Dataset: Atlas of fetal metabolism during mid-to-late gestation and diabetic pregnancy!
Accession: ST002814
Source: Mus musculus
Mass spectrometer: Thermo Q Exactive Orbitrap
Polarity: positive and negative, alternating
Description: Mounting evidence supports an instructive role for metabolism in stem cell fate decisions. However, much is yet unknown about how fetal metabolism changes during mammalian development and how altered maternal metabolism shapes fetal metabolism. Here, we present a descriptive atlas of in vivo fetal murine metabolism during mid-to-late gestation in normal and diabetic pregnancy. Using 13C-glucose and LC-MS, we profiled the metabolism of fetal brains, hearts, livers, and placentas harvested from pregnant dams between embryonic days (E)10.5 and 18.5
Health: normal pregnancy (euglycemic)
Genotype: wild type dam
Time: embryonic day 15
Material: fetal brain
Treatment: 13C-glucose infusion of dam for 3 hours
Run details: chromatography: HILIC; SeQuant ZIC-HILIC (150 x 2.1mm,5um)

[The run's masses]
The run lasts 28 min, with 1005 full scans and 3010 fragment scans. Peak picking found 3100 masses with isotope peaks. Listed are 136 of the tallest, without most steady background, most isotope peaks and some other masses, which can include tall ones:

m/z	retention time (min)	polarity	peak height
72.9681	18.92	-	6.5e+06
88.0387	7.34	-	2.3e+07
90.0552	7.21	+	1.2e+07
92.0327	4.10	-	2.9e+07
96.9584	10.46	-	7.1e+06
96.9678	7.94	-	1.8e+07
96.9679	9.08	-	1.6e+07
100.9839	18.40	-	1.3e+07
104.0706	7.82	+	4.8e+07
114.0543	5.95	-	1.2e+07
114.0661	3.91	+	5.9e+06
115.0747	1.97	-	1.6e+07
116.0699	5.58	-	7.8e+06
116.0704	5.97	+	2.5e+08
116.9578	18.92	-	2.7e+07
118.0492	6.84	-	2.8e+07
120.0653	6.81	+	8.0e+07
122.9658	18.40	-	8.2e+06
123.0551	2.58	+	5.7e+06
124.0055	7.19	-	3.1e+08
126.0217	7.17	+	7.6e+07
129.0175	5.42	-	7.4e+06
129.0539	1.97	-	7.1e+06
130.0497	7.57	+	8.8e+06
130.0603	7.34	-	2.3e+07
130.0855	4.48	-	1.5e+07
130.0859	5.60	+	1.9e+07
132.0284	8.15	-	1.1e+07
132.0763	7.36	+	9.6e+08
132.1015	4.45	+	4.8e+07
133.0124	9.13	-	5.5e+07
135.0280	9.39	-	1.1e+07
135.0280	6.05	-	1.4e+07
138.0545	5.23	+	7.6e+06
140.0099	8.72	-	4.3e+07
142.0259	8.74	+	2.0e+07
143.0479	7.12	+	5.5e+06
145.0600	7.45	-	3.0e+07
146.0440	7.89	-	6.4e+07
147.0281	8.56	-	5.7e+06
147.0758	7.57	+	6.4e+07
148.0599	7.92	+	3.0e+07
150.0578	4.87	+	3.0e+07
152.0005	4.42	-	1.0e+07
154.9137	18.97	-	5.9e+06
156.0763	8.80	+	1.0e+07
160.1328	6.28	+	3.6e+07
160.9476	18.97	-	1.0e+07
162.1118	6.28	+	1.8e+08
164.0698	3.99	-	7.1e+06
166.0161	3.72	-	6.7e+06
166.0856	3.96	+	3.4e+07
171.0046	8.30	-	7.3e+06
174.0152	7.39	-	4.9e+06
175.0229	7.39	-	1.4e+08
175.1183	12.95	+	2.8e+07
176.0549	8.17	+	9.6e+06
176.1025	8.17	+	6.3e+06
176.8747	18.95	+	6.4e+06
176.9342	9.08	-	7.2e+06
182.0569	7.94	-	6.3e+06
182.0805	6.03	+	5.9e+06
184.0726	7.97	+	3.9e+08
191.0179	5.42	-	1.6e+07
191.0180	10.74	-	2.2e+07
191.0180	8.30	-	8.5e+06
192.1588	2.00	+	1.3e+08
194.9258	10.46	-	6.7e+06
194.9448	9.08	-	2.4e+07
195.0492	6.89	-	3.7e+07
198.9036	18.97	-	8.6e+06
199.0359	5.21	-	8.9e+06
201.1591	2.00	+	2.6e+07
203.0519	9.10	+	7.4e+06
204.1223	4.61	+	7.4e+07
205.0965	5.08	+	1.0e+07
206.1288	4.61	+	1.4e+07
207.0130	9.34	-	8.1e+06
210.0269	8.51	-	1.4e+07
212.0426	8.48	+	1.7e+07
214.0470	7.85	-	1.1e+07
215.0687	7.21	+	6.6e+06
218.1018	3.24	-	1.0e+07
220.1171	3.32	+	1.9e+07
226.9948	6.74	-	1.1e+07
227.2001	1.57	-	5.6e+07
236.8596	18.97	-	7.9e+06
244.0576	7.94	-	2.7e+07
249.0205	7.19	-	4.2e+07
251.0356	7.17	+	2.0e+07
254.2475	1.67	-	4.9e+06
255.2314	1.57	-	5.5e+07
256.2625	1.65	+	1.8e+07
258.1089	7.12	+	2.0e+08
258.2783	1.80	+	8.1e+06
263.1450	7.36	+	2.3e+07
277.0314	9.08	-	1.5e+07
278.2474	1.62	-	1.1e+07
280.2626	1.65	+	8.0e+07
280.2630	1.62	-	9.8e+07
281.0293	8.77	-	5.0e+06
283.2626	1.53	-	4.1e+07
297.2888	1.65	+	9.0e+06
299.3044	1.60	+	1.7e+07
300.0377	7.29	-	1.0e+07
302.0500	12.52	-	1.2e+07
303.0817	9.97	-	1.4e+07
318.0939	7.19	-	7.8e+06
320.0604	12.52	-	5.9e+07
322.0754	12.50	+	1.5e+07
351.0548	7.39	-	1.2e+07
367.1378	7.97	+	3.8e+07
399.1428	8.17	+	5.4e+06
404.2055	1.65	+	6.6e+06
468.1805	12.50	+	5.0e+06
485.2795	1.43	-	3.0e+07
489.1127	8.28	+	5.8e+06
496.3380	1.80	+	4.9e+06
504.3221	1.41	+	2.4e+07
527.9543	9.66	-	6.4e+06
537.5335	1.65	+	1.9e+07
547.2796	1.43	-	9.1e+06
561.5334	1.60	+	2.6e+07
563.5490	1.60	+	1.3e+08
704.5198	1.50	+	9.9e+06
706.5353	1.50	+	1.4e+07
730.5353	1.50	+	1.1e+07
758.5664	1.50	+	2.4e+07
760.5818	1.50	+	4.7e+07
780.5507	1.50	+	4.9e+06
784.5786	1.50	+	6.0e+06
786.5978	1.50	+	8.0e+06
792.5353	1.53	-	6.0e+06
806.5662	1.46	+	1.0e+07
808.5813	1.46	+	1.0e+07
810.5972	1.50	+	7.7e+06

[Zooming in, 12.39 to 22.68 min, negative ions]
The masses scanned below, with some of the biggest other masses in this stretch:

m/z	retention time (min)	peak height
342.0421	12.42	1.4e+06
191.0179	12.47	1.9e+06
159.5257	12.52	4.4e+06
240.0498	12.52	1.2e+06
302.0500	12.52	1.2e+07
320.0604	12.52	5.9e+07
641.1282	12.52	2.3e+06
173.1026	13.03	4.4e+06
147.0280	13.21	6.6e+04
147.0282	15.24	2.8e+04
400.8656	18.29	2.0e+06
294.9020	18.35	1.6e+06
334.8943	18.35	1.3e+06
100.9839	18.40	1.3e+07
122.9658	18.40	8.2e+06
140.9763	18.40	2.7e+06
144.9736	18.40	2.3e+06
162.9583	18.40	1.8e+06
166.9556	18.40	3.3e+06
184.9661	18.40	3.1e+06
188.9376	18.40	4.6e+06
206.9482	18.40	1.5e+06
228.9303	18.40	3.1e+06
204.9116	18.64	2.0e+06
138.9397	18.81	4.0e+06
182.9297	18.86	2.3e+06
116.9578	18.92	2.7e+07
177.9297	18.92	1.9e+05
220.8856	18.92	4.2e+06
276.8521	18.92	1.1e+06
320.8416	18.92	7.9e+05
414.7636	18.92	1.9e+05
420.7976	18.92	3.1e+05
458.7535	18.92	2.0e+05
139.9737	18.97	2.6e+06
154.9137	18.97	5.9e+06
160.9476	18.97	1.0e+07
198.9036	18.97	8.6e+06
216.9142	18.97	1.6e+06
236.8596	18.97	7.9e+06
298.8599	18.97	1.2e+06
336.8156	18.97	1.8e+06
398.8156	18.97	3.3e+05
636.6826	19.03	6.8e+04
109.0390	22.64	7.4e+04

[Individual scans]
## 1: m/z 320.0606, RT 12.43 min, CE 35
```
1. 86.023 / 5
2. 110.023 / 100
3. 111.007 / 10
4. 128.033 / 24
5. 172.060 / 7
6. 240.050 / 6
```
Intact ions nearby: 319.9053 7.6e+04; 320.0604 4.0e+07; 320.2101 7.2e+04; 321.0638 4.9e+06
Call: Likely formula C11H15NO10 ([M-H]-, ion C11H14NO10-). Confidence 1.00. Class: Carboxylic acids and derivatives.
Peak formulas, by exact mass: 240.050 C10H10NO6- (CH4O4 lost)
Possible structures for C11H15NO10 [M-H]- (probability): O=C(O)CCC(NC(=O)CC(O)(CC(=O)O)C(=O)O)C(=O)O, p=0.47; O=C(O)CCC(NC(=O)C(O)(CC(=O)O)CC(=O)O)C(=O)O, p=0.30; other, p=0.23

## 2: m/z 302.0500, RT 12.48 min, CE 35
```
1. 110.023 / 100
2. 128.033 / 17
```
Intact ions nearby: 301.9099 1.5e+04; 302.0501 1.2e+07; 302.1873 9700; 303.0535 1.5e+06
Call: Likely formula C11H13NO9 ([M-H]-, ion C11H12NO9-). Confidence 0.98.
Possible structures for C11H13NO9 [M-H]- (probability): O=C(O)CCC(C(=O)O)N1C(=O)CC(O)(CC(=O)O)C1=O, p=0.12; O=C(O)C=C(CC(=O)NC(CCC(=O)O)C(=O)O)C(=O)O (in silico), p=0.11; other, p=0.77

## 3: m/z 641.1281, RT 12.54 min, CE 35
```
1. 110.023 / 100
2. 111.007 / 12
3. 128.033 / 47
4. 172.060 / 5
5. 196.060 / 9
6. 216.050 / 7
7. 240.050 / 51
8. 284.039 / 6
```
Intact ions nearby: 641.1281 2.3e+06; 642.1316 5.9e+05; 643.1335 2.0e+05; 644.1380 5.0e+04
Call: Comes out with scan 1, and the two masses fit one molecule, C11H15NO10, as [M-H]- there and [2M-H]- here. That would make the ion C22H29N2O20-.
Peak formulas, by exact mass: 216.050 C8H10NO6-; 240.050 C10H10NO6-; 284.039 C11H10NO8-

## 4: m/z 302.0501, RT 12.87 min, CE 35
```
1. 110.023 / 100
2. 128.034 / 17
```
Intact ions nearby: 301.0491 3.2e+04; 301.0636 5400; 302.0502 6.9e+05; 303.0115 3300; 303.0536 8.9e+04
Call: Likely formula C11H13NO9 ([M-H]-, ion C11H12NO9-). Confidence 0.98.
Possible structures for C11H13NO9 [M-H]- (probability): O=C(O)CCC(C(=O)O)N1C(=O)CC(O)(CC(=O)O)C1=O, p=0.12; O=C(O)C=C(CC(=O)NC(CCC(=O)O)C(=O)O)C(=O)O (in silico), p=0.11; other, p=0.77

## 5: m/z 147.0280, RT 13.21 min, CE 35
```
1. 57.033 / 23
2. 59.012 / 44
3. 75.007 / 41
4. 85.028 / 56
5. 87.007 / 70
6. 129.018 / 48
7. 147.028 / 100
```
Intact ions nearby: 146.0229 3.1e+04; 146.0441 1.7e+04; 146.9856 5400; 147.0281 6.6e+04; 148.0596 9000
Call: Composition C5H7O5-; not identified further.

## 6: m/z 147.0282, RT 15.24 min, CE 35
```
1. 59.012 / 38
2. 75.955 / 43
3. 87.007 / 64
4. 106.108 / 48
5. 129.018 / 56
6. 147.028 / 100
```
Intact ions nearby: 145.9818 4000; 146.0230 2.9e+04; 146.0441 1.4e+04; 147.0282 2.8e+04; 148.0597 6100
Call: Best ion formula, uncertain: C5H7O5-. This scan alone may not settle the call.

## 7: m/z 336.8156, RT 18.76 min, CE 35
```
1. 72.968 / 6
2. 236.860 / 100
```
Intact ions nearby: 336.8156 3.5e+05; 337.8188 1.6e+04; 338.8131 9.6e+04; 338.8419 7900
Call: Likely inorganic or metal-containing ion. Confidence 0.80.

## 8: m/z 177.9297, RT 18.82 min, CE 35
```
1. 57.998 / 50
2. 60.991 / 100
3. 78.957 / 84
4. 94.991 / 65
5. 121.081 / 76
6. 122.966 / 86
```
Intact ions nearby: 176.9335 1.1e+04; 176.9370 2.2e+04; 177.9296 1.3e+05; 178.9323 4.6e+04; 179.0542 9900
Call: Likely inorganic or metal-containing ion. This scan alone may not settle the call. Confidence 0.78.

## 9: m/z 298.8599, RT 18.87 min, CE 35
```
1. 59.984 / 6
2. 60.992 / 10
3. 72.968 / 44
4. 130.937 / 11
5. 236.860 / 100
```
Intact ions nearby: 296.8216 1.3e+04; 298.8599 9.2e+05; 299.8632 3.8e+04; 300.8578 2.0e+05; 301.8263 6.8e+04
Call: Likely inorganic or metal-containing ion. Confidence 0.80.

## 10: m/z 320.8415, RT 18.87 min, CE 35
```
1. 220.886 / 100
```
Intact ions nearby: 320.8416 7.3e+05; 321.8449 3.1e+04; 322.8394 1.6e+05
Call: Likely inorganic or metal-containing ion. Confidence 0.80.

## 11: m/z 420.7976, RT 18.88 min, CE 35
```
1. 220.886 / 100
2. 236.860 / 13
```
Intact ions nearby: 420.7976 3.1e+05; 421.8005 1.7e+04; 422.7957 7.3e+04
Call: Likely inorganic or metal-containing ion. Confidence 0.80.

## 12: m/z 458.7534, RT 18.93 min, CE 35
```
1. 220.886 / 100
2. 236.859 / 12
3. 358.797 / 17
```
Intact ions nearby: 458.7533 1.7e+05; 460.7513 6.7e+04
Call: Likely inorganic or metal-containing ion. Confidence 0.80.

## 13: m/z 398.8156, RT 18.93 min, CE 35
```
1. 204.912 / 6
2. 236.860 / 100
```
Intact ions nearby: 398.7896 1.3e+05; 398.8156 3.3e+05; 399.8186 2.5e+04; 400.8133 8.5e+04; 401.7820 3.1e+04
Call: Likely inorganic or metal-containing ion. Confidence 0.80.

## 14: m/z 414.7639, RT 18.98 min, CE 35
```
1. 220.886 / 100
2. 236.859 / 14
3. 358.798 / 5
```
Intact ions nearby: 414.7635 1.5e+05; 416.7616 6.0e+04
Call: Likely inorganic or metal-containing ion. Confidence 0.80.

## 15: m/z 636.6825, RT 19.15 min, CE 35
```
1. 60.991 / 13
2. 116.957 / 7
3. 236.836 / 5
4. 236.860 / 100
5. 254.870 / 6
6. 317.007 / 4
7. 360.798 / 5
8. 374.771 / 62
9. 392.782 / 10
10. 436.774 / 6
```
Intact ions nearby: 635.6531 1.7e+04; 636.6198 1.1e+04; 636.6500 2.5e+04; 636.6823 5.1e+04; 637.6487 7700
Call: Likely inorganic or metal-containing ion. Confidence 0.80.

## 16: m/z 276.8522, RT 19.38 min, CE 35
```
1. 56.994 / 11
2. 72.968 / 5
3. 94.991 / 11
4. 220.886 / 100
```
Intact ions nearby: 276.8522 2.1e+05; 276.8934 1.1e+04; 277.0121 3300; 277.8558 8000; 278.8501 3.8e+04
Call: Likely inorganic or metal-containing ion. Confidence 0.80.

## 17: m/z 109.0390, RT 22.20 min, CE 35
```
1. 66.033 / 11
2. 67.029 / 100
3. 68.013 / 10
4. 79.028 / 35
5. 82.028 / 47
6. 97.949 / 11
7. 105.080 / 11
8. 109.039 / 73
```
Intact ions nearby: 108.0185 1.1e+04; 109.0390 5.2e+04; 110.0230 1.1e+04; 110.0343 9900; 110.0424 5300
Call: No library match. Formula: undetermined. Mass differences fit HCN to 82.028, CH2O to 79.028, C2H2O to 67.029, HNCO to 66.033.

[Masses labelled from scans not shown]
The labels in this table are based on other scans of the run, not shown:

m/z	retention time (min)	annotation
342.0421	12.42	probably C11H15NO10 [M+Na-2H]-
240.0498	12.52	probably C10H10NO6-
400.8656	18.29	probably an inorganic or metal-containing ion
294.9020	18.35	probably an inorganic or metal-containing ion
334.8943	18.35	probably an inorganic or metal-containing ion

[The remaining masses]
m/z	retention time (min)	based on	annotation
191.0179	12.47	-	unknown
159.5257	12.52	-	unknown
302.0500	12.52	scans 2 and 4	probably C11H13NO9 [M-H]-
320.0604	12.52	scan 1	probably C11H15NO10 [M-H]-
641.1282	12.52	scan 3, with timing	probably [2M-H]- of the molecule that gives 320.0604 (C11H15NO10)
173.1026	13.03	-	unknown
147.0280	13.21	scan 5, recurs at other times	probably C5H7O5- (perhaps background, or a peak's tail)
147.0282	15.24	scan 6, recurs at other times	tentatively C5H7O5- (perhaps background, or a peak's tail)
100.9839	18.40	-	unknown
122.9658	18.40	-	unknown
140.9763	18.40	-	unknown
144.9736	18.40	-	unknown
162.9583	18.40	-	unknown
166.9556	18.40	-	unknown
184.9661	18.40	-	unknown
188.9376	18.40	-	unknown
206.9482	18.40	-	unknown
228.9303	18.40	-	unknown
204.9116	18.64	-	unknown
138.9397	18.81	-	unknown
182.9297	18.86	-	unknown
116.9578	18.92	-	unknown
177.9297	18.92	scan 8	probably an inorganic or metal-containing ion
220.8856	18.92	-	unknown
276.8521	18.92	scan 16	probably an inorganic or metal-containing ion
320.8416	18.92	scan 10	probably an inorganic or metal-containing ion
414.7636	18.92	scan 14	probably an inorganic or metal-containing ion
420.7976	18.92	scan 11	probably an inorganic or metal-containing ion
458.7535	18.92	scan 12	probably an inorganic or metal-containing ion
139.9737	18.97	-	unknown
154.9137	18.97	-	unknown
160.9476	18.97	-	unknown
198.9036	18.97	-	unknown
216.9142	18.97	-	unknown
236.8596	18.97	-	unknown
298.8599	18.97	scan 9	probably an inorganic or metal-containing ion
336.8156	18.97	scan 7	probably an inorganic or metal-containing ion
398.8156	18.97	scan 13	probably an inorganic or metal-containing ion
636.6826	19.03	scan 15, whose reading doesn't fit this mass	unknown
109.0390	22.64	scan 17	unknown

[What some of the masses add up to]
- At 12.52 min, 2 masses probably come from one molecule, C11H15NO10: 320.0604 [M-H]- and 641.1282 [2M-H]-.